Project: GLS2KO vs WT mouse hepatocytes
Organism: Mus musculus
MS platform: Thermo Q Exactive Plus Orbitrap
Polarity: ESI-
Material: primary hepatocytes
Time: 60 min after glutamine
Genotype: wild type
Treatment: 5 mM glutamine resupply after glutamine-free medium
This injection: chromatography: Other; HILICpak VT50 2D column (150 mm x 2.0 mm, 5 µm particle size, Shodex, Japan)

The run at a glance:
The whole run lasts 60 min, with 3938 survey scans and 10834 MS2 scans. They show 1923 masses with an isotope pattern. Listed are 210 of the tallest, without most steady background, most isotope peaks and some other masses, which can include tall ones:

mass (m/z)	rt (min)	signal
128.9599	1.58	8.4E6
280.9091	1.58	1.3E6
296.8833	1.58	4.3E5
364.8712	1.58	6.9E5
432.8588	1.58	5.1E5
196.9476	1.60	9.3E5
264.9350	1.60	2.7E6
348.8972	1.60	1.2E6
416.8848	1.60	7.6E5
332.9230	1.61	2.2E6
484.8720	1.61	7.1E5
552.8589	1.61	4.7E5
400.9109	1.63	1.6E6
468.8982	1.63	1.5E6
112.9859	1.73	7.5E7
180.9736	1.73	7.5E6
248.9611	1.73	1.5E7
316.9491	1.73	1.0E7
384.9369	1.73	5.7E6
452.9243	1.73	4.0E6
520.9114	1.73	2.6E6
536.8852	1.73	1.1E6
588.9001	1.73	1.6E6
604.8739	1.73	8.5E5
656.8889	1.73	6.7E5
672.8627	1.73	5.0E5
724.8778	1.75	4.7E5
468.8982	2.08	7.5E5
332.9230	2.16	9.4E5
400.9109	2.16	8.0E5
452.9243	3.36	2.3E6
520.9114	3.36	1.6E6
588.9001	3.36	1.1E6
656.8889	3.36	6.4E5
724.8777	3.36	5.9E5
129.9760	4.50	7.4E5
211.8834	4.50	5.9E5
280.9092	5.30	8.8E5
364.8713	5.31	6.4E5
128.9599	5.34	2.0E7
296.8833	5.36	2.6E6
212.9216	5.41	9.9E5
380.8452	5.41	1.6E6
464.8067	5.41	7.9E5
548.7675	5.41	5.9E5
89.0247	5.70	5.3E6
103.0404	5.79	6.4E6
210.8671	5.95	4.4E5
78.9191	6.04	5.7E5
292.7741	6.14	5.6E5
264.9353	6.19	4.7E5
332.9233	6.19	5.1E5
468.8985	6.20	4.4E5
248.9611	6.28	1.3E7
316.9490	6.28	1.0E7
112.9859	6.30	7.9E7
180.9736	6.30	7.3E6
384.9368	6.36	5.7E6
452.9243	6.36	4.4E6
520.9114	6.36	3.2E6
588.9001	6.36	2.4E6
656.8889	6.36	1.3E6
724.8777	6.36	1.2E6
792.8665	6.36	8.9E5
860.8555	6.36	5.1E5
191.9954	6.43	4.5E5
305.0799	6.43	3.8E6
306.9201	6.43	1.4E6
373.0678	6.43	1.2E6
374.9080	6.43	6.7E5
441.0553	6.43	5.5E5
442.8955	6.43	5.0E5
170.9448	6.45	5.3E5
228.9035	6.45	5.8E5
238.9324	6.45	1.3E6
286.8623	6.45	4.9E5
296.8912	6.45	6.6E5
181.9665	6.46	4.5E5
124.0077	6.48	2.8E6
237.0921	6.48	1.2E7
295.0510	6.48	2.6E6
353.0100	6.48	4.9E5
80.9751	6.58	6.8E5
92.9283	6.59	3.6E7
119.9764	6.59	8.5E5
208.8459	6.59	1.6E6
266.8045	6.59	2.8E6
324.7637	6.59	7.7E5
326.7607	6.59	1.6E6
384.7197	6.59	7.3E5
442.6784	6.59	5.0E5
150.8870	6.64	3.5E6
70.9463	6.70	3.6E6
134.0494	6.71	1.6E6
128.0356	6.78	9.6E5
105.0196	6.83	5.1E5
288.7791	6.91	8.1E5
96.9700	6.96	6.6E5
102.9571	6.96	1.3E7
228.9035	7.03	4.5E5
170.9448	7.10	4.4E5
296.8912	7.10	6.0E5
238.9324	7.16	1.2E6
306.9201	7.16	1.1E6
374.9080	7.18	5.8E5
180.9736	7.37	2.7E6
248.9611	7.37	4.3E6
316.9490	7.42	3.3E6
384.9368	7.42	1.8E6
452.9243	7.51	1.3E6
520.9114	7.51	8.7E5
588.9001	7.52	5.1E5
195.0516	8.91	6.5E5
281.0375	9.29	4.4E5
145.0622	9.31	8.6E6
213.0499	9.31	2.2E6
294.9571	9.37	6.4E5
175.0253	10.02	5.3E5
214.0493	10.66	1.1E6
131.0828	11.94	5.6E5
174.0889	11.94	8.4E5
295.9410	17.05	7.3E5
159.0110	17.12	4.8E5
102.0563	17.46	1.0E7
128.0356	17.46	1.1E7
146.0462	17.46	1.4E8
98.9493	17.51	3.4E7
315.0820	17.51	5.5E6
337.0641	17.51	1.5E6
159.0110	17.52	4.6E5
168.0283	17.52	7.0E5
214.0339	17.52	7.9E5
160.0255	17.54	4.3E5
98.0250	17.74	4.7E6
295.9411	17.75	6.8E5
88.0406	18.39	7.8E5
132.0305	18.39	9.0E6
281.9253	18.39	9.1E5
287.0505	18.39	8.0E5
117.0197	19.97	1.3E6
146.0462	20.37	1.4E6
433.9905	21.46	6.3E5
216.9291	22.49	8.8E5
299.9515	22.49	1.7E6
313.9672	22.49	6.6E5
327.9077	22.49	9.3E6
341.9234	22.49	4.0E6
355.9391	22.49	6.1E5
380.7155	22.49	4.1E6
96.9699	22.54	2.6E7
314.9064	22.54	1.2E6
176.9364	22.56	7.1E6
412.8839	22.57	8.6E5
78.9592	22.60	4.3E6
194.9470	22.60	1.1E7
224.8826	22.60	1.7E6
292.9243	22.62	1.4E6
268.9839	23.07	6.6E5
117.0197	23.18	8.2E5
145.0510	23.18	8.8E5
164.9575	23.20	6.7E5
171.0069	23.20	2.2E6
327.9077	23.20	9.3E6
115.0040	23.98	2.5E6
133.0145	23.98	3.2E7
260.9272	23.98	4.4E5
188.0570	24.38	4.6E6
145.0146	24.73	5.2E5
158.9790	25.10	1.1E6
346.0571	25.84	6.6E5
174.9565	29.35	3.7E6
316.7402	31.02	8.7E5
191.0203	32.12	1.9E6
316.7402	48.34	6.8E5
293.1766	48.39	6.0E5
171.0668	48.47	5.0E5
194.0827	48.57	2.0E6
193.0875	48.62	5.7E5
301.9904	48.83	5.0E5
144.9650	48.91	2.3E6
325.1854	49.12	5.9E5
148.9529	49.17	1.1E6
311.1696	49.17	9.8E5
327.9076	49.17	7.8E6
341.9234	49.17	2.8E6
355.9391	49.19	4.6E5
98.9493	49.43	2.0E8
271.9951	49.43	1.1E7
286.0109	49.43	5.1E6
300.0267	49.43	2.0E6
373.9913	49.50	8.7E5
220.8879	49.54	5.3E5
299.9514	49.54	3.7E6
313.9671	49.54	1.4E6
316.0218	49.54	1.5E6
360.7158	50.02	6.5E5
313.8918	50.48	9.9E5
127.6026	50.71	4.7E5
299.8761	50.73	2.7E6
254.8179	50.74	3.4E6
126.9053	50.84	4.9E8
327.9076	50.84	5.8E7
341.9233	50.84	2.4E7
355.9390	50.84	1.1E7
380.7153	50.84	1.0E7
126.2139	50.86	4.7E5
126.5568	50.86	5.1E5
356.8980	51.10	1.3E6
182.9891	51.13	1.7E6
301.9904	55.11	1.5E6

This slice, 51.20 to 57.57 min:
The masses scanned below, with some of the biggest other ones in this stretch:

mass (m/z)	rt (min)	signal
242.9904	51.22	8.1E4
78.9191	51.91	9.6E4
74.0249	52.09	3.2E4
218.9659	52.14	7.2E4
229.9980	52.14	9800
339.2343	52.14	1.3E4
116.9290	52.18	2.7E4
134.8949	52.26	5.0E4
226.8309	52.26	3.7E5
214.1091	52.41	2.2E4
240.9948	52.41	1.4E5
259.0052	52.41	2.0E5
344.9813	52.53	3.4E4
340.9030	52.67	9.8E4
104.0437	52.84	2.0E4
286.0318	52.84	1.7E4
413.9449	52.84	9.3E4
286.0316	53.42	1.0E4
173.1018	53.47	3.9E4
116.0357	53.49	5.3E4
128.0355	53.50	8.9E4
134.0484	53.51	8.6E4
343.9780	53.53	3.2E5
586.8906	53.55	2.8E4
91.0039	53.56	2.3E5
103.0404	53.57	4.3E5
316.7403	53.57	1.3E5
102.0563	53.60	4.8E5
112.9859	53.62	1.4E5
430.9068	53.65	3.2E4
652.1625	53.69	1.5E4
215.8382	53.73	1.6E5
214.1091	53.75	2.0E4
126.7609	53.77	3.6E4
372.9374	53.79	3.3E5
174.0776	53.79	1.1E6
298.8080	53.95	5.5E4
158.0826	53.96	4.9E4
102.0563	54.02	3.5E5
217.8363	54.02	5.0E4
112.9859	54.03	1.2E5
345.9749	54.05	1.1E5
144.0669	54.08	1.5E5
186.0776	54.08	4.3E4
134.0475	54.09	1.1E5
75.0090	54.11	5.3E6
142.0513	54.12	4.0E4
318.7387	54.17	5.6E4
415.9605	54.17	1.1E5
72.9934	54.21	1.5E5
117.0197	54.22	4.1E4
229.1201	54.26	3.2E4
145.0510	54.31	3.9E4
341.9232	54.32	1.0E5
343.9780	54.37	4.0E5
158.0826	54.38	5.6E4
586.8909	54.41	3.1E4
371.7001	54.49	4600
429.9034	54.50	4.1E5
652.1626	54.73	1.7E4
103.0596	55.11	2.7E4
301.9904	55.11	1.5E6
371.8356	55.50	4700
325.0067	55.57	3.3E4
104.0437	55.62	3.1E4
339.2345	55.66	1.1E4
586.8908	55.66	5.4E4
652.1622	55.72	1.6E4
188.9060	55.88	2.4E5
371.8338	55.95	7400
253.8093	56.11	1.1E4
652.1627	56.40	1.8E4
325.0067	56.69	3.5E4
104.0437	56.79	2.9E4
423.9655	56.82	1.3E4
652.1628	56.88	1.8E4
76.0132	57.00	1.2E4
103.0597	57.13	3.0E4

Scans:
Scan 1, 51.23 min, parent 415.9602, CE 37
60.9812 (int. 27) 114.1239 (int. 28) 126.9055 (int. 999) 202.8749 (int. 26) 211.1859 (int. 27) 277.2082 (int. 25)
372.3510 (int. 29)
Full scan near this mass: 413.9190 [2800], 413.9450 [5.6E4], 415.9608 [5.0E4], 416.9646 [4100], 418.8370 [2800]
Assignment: Likely inorganic or metal-containing ion. Estimated probability 0.65.

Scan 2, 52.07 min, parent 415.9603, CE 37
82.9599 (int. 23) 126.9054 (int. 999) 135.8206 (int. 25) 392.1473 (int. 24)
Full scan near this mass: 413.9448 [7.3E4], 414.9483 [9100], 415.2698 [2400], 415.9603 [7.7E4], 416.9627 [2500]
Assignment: Likely inorganic or metal-containing ion. Estimated probability 0.65.

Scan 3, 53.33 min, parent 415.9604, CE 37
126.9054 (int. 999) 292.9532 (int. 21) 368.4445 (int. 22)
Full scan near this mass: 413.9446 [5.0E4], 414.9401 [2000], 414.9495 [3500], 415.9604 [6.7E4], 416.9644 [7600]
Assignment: Likely inorganic or metal-containing ion. Estimated probability 0.65.

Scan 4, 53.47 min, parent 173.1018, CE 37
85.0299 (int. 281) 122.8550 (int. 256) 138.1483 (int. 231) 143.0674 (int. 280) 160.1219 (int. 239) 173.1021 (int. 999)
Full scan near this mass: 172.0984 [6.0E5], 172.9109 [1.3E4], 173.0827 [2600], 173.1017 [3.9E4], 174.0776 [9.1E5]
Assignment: Tentative composition C8H14NO3-. The selected precursor is its M+1 isotope peak.

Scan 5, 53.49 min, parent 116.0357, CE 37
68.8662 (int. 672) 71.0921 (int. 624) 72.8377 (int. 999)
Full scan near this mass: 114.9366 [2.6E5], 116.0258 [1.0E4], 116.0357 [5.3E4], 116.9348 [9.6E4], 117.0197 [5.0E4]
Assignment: Tentative composition C4H6NO3-. A better scan would help confirm this. Much of the strong signal is not assigned to this ion. The spectrum may be mixed.

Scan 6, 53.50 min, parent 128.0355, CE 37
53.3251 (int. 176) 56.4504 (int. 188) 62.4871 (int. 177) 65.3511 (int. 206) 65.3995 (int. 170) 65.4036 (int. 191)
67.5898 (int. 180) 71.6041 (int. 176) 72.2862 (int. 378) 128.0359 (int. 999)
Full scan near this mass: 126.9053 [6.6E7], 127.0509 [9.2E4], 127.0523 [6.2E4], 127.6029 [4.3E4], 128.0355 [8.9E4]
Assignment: Ion formula C5H6NO3-; adduct and structure open. A better scan would help confirm this. Much of the strong signal is not assigned to this ion.

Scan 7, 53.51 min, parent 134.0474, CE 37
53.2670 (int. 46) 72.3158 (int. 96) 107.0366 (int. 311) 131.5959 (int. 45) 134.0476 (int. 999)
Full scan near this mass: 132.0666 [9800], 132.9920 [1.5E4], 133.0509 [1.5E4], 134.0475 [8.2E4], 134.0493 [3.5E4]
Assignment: [M-H]- of C5H5N5; best candidate, uncertain: Adenine, Nc1nc[nH]c2ncnc1-2. A better scan would help confirm this. Estimated probability 0.67.
Annotated peaks:
- 134.0476 C5H4N5- (precursor)
- 107.0366 C4H3N4- (loss of HCN)
Ranked candidates for C5H5N5 [M-H]-:
- 67% Adenine, Nc1nc[nH]c2ncnc1-2
- 5% 1H-Pyrazolo[3,4-d]pyrimidin-4-amine, Nc1ncnc2[nH]ncc12
- 28% not listed

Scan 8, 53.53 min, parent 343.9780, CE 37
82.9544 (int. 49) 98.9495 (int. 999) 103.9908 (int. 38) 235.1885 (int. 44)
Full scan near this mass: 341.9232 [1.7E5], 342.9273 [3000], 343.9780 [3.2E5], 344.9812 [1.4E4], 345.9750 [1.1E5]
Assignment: Likely inorganic or metal-containing ion. Estimated probability 0.65.

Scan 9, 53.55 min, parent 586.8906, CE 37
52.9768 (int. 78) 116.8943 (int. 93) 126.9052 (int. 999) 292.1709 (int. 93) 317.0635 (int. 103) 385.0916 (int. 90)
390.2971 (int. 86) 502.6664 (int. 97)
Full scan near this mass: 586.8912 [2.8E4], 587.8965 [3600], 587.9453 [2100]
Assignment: Likely inorganic or metal-containing ion. Estimated probability 0.65.

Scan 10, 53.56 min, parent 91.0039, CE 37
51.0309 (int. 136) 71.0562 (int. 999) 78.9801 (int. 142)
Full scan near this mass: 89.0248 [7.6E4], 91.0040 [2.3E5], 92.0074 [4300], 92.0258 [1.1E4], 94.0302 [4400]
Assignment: Tentative composition C2H3O4-. Much of the strong signal is not assigned to this ion.

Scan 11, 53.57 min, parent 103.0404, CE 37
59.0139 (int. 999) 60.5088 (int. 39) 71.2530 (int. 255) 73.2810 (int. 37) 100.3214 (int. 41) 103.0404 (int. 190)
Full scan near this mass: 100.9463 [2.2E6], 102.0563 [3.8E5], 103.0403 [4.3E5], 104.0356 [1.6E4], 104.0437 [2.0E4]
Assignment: Ion formula C4H7O3-; adduct and structure open. A better scan would help confirm this. Estimated probability 0.98.
Annotated peaks:
- 103.0404 C4H7O3- (precursor)
- 59.0139 C2H3O2- (loss of C2H4O)

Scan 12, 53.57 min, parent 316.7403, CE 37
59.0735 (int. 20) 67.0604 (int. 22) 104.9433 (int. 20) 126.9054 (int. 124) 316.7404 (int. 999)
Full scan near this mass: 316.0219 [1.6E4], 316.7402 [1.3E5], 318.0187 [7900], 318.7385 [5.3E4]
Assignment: Likely inorganic or metal-containing ion. Estimated probability 0.65.

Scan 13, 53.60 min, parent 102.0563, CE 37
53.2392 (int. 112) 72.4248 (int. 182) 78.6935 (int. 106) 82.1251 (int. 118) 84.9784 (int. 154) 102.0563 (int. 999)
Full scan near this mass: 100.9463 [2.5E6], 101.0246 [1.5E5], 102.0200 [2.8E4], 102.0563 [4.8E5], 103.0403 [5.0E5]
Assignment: Tentative composition C4H8NO2-. Possibly formed in the source.

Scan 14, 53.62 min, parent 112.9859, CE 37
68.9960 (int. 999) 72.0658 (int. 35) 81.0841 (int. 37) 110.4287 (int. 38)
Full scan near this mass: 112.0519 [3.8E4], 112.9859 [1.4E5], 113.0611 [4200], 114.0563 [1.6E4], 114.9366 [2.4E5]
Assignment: [M-H]- of C2HF3O2; best candidate, uncertain: Trifluoroacetic acid, O=C(O)C(F)(F)F. Estimated probability 0.65. Likely class: Carboxylic acids and derivatives.
Annotated peaks:
- 68.9960 CF3- (loss of CO2)
Ranked candidates for C2HF3O2 [M-H]-:
- 65% Trifluoroacetic acid, O=C(O)C(F)(F)F
- 10% 2,2-difluoro-2-hydroxyacetyl fluoride, O=C(F)C(O)(F)F
- 4% 3,3,4-trifluorodioxetane, FC1OOC1(F)F
- 21% not listed

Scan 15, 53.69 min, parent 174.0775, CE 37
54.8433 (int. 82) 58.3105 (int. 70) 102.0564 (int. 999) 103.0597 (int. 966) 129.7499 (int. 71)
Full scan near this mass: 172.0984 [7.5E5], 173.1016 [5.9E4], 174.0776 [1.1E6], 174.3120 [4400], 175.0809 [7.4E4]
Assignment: Ion C7H12NO4-, likely [M-H]- of C7H13NO4; structure open. Estimated probability 0.94.
Annotated peaks:
- 102.0564 C4H8NO2- (loss of C3H4O2)
Ranked candidates for C7H13NO4 [M-H]-:
- 18% Spermidic acid, O=C(O)CCCNCCC(=O)O
- 4% 2-[[(1R)-1-carboxyethyl]amino]butanoic acid, CCC(NC(C)C(=O)O)C(=O)O
- 4% CC(O)C(=O)NCCCC(=O)O (in silico)
- 74% not listed

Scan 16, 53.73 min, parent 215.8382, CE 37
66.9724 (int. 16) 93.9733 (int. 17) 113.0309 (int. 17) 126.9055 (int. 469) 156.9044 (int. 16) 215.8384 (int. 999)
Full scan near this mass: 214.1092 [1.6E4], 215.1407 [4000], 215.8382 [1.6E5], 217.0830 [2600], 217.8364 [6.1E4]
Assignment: Likely inorganic or metal-containing ion. Estimated probability 0.65.

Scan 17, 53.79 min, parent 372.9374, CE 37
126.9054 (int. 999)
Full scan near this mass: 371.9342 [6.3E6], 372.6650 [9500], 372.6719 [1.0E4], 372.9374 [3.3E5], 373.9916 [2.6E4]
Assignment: Likely inorganic or metal-containing ion. Estimated probability 0.65.

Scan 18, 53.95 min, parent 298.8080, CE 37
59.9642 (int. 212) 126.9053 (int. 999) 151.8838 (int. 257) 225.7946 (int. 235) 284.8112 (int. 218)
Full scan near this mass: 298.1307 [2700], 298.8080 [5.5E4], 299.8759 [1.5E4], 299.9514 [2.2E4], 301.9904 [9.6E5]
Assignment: Likely inorganic or metal-containing ion. Estimated probability 0.65.

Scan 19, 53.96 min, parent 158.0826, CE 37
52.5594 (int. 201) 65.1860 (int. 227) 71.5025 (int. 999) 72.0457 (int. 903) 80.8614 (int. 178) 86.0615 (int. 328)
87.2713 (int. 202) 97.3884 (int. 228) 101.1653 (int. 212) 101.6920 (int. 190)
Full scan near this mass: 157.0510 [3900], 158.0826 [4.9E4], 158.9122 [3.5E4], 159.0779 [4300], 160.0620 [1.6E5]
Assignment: Ion C7H12NO3-, likely [M-H]- of C7H13NO3; structure open. Much of the strong signal is not assigned to this ion.

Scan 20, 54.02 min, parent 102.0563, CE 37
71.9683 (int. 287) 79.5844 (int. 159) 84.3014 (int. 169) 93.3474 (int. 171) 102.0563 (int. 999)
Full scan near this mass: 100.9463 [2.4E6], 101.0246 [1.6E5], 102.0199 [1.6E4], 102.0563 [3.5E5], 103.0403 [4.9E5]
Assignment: Tentative composition C4H8NO2-. Possibly formed in the source.

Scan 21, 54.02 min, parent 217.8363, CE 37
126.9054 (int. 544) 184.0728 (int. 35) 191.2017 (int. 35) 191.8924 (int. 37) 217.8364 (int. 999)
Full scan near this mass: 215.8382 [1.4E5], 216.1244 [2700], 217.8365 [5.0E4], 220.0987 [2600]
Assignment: Likely inorganic or metal-containing ion. Estimated probability 0.65.

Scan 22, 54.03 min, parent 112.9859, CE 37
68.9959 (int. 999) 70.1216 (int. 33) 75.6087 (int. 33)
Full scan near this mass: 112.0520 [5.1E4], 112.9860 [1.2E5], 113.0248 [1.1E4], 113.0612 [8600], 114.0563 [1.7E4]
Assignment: Tentative composition C2H2NaO4-. Another ion of the same compound would help confirm this. Estimated probability 0.74.
Annotated peaks:
- 68.9959 CH2NaO2- (loss of CO2)

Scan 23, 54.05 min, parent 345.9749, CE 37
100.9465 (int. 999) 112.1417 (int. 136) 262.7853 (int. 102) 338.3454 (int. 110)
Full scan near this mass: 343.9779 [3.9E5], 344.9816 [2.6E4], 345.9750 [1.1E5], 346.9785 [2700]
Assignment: Likely inorganic or metal-containing ion. Estimated probability 0.65.

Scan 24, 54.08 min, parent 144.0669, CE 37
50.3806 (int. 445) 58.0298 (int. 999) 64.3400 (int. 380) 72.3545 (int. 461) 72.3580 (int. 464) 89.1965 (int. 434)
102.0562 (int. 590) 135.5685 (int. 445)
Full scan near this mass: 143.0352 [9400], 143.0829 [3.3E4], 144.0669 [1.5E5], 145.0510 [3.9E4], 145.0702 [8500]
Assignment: [M-H]- of C6H11NO3; best candidate, uncertain: 4-acetamidobutanoate, CC(=O)NCCCC(=O)O. Much of the strong signal is not assigned to this ion.

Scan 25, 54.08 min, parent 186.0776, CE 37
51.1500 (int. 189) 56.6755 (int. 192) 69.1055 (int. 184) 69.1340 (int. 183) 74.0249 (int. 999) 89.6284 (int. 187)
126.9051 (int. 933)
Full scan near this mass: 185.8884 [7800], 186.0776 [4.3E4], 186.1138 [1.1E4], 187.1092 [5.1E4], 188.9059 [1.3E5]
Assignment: Ion formula C8H12NO4-; adduct and structure open. Much of the strong signal is not assigned to this ion.

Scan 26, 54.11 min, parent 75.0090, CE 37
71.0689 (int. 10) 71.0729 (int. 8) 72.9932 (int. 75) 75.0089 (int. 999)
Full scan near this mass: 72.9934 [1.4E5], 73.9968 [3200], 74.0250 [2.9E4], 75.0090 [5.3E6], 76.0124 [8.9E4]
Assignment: Ion formula C2H3O3-; adduct and structure open.

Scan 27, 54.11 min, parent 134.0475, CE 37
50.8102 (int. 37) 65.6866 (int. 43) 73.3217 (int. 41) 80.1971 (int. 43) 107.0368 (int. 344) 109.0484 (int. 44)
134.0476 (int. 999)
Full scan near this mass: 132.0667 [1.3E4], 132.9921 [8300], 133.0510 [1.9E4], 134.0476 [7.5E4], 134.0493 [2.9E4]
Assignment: Ion formula C5H4N5-; adduct and structure open. A better scan would help confirm this. Estimated probability 0.98.
Annotated peaks:
- 134.0476 C5H4N5- (precursor)
- 107.0368 C4H3N4- (loss of HCN)

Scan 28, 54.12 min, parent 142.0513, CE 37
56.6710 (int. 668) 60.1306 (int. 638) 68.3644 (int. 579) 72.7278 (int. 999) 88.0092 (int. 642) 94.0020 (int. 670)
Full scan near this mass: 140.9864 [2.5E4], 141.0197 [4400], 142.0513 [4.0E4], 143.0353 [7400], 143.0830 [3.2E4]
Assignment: Tentative composition C6H8NO3-. A better scan would help confirm this. Much of the strong signal is not assigned to this ion.

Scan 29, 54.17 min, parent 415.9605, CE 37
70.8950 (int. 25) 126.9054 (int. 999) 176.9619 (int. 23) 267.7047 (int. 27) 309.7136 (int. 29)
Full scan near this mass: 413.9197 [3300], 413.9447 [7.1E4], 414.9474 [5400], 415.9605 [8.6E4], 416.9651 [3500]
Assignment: Likely inorganic or metal-containing ion. Estimated probability 0.65.

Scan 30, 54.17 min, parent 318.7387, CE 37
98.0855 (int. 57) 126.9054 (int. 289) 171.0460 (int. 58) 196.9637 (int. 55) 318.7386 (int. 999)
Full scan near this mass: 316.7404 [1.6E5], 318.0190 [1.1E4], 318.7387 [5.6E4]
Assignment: Likely inorganic or metal-containing ion. Estimated probability 0.65.

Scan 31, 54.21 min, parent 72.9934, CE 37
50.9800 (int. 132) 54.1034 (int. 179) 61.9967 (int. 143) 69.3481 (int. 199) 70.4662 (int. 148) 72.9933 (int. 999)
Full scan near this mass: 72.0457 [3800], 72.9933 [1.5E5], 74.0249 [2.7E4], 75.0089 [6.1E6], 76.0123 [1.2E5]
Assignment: Tentative composition C2HO3-. Possibly formed in the source.

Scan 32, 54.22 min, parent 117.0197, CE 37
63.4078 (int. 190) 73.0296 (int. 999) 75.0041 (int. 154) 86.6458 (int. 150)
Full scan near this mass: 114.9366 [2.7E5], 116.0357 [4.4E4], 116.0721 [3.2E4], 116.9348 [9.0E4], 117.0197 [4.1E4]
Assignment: Ion formula C4H5O4-; adduct and structure open. A better scan would help confirm this. Estimated probability 0.98. The spectrum may be mixed.
Annotated peaks:
- 73.0296 C3H5O2- (loss of CO2)

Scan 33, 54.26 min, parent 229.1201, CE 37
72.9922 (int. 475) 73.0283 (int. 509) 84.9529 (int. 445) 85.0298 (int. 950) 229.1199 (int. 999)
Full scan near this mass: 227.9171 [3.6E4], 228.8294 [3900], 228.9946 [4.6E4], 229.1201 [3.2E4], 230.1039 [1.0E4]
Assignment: Tentative composition C10H17N2O4-. The spectrum may be mixed.

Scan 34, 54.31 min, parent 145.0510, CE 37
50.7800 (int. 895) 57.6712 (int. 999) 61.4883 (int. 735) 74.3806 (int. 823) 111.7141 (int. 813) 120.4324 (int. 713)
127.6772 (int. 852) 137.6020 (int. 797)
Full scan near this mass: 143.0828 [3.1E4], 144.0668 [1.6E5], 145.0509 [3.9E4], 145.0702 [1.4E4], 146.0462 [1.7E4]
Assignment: Ion formula C6H9O4-; adduct and structure open. A better scan would help confirm this. Much of the strong signal is not assigned to this ion.

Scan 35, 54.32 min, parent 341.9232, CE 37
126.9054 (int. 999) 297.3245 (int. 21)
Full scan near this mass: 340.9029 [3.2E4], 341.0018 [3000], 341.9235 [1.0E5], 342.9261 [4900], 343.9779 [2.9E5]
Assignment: Likely inorganic or metal-containing ion. Estimated probability 0.65.

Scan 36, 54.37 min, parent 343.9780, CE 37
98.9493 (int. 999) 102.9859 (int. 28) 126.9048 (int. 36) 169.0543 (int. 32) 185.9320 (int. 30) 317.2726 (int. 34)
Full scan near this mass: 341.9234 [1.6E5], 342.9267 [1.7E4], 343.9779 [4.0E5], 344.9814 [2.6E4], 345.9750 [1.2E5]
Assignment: Formula candidates: C13H5ClF2NO6- 0.18. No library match.

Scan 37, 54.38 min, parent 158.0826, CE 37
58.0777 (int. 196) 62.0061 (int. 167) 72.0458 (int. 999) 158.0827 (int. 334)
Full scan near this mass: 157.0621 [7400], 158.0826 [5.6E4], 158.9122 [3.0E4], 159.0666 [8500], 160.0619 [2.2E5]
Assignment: Ion C7H12NO3-, likely [M-H]- of C7H13NO3; structure open. Estimated probability 0.83.
Annotated peaks:
- 158.0827 C7H12NO3- (precursor)
- 72.0458 C3H6NO- (loss of C4H6O2)

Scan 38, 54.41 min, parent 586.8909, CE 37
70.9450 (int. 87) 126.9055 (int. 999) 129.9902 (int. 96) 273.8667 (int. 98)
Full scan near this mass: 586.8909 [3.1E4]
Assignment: Likely inorganic or metal-containing ion. Estimated probability 0.65.

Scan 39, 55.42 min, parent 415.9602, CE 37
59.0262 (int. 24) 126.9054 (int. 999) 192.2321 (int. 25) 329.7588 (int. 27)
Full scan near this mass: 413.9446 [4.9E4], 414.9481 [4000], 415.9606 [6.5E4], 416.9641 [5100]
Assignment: Likely inorganic or metal-containing ion. Estimated probability 0.65.

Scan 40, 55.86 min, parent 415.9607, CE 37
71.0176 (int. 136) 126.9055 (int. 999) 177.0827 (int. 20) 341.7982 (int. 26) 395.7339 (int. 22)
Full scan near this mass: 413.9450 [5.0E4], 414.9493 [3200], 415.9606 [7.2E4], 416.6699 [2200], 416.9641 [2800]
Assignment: Likely inorganic or metal-containing ion. Estimated probability 0.65.

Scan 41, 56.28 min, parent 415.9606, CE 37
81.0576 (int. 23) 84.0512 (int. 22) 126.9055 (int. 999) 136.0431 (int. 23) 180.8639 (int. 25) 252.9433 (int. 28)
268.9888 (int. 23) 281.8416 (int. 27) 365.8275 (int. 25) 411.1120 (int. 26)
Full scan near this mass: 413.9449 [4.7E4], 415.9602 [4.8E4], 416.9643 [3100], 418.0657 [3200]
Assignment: Likely inorganic or metal-containing ion. Estimated probability 0.65.

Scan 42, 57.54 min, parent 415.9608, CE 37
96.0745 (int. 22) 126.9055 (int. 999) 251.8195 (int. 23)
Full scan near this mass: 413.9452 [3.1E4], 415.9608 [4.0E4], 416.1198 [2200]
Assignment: Likely inorganic or metal-containing ion. Estimated probability 0.65.

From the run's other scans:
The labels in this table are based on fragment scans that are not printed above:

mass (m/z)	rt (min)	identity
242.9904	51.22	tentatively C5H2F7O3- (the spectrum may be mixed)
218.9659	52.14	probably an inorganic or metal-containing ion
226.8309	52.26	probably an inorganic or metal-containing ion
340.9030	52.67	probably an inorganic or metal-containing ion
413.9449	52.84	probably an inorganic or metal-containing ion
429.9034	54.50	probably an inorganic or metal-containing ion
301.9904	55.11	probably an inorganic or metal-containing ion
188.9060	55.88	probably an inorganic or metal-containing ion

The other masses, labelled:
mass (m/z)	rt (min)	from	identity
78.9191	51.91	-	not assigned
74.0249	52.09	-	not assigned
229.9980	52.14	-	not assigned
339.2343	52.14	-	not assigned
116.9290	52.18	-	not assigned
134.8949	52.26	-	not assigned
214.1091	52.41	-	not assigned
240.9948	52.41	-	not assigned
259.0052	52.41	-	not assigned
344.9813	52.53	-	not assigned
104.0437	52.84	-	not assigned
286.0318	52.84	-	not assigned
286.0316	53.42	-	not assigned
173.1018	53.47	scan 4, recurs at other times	perhaps an isotope peak of C8H14NO3- (perhaps background, or a peak's tail)
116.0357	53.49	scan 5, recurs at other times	tentatively C4H6NO3- (the spectrum may be mixed) (perhaps background, or a peak's tail)
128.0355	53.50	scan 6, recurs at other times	probably C5H6NO3- (the spectrum may be mixed) (perhaps background, or a peak's tail)
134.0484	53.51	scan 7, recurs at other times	tentatively Adenine, C5H5N5 [M-H]- (perhaps background, or a peak's tail)
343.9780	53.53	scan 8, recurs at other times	probably an inorganic or metal-containing ion (perhaps background, or a peak's tail)
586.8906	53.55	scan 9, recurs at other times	probably an inorganic or metal-containing ion (perhaps background, or a peak's tail)
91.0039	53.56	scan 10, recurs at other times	tentatively C2H3O4- (the spectrum may be mixed) (perhaps background, or a peak's tail)
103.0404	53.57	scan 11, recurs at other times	probably C4H7O3- (perhaps background, or a peak's tail)
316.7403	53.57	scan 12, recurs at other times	probably an inorganic or metal-containing ion (perhaps background, or a peak's tail)
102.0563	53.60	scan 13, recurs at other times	tentatively C4H8NO2- (perhaps background, or a peak's tail)
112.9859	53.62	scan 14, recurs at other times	tentatively Trifluoroacetic acid, C2HF3O2 [M-H]-, usually a lab contaminant (perhaps background, or a peak's tail)
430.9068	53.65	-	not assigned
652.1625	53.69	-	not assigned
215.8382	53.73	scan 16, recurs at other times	probably an inorganic or metal-containing ion (perhaps background, or a peak's tail)
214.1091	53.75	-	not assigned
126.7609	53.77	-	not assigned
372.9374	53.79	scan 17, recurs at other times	probably an inorganic or metal-containing ion (perhaps background, or a peak's tail)
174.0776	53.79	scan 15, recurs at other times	probably C7H13NO4 [M-H]- (perhaps background, or a peak's tail)
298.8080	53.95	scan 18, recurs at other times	probably an inorganic or metal-containing ion (perhaps background, or a peak's tail)
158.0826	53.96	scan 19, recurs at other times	probably C7H13NO3 [M-H]- (the spectrum may be mixed) (perhaps background, or a peak's tail)
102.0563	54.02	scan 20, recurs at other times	tentatively C4H8NO2- (perhaps background, or a peak's tail)
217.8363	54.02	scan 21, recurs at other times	probably an inorganic or metal-containing ion (perhaps background, or a peak's tail)
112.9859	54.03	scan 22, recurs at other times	tentatively C2H2NaO4- (perhaps background, or a peak's tail)
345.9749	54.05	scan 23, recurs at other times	probably an inorganic or metal-containing ion (perhaps background, or a peak's tail)
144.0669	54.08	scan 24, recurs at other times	tentatively 4-acetamidobutanoate, C6H11NO3 [M-H]- (the spectrum may be mixed) (perhaps background, or a peak's tail)
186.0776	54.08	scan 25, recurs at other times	probably C8H12NO4- (the spectrum may be mixed) (perhaps background, or a peak's tail)
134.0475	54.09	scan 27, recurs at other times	probably C5H4N5- (perhaps background, or a peak's tail)
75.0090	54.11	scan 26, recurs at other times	probably C2H3O3- (perhaps background, or a peak's tail)
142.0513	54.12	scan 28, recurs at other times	tentatively C6H8NO3- (the spectrum may be mixed) (perhaps background, or a peak's tail)
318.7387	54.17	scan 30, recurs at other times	probably an inorganic or metal-containing ion (perhaps background, or a peak's tail)
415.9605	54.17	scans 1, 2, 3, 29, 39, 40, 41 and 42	probably an inorganic or metal-containing ion
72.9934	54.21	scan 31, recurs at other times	tentatively C2HO3- (perhaps background, or a peak's tail)
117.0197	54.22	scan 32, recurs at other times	probably C4H5O4- (the spectrum may be mixed) (perhaps background, or a peak's tail)
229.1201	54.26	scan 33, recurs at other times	tentatively C10H17N2O4- (the spectrum may be mixed) (perhaps background, or a peak's tail)
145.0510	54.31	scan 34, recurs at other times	probably C6H9O4- (the spectrum may be mixed) (perhaps background, or a peak's tail)
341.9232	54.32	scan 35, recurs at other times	probably an inorganic or metal-containing ion (perhaps background, or a peak's tail)
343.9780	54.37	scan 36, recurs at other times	not assigned (perhaps background, or a peak's tail)
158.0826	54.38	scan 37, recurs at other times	probably C7H13NO3 [M-H]- (perhaps background, or a peak's tail)
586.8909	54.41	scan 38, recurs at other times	probably an inorganic or metal-containing ion (perhaps background, or a peak's tail)
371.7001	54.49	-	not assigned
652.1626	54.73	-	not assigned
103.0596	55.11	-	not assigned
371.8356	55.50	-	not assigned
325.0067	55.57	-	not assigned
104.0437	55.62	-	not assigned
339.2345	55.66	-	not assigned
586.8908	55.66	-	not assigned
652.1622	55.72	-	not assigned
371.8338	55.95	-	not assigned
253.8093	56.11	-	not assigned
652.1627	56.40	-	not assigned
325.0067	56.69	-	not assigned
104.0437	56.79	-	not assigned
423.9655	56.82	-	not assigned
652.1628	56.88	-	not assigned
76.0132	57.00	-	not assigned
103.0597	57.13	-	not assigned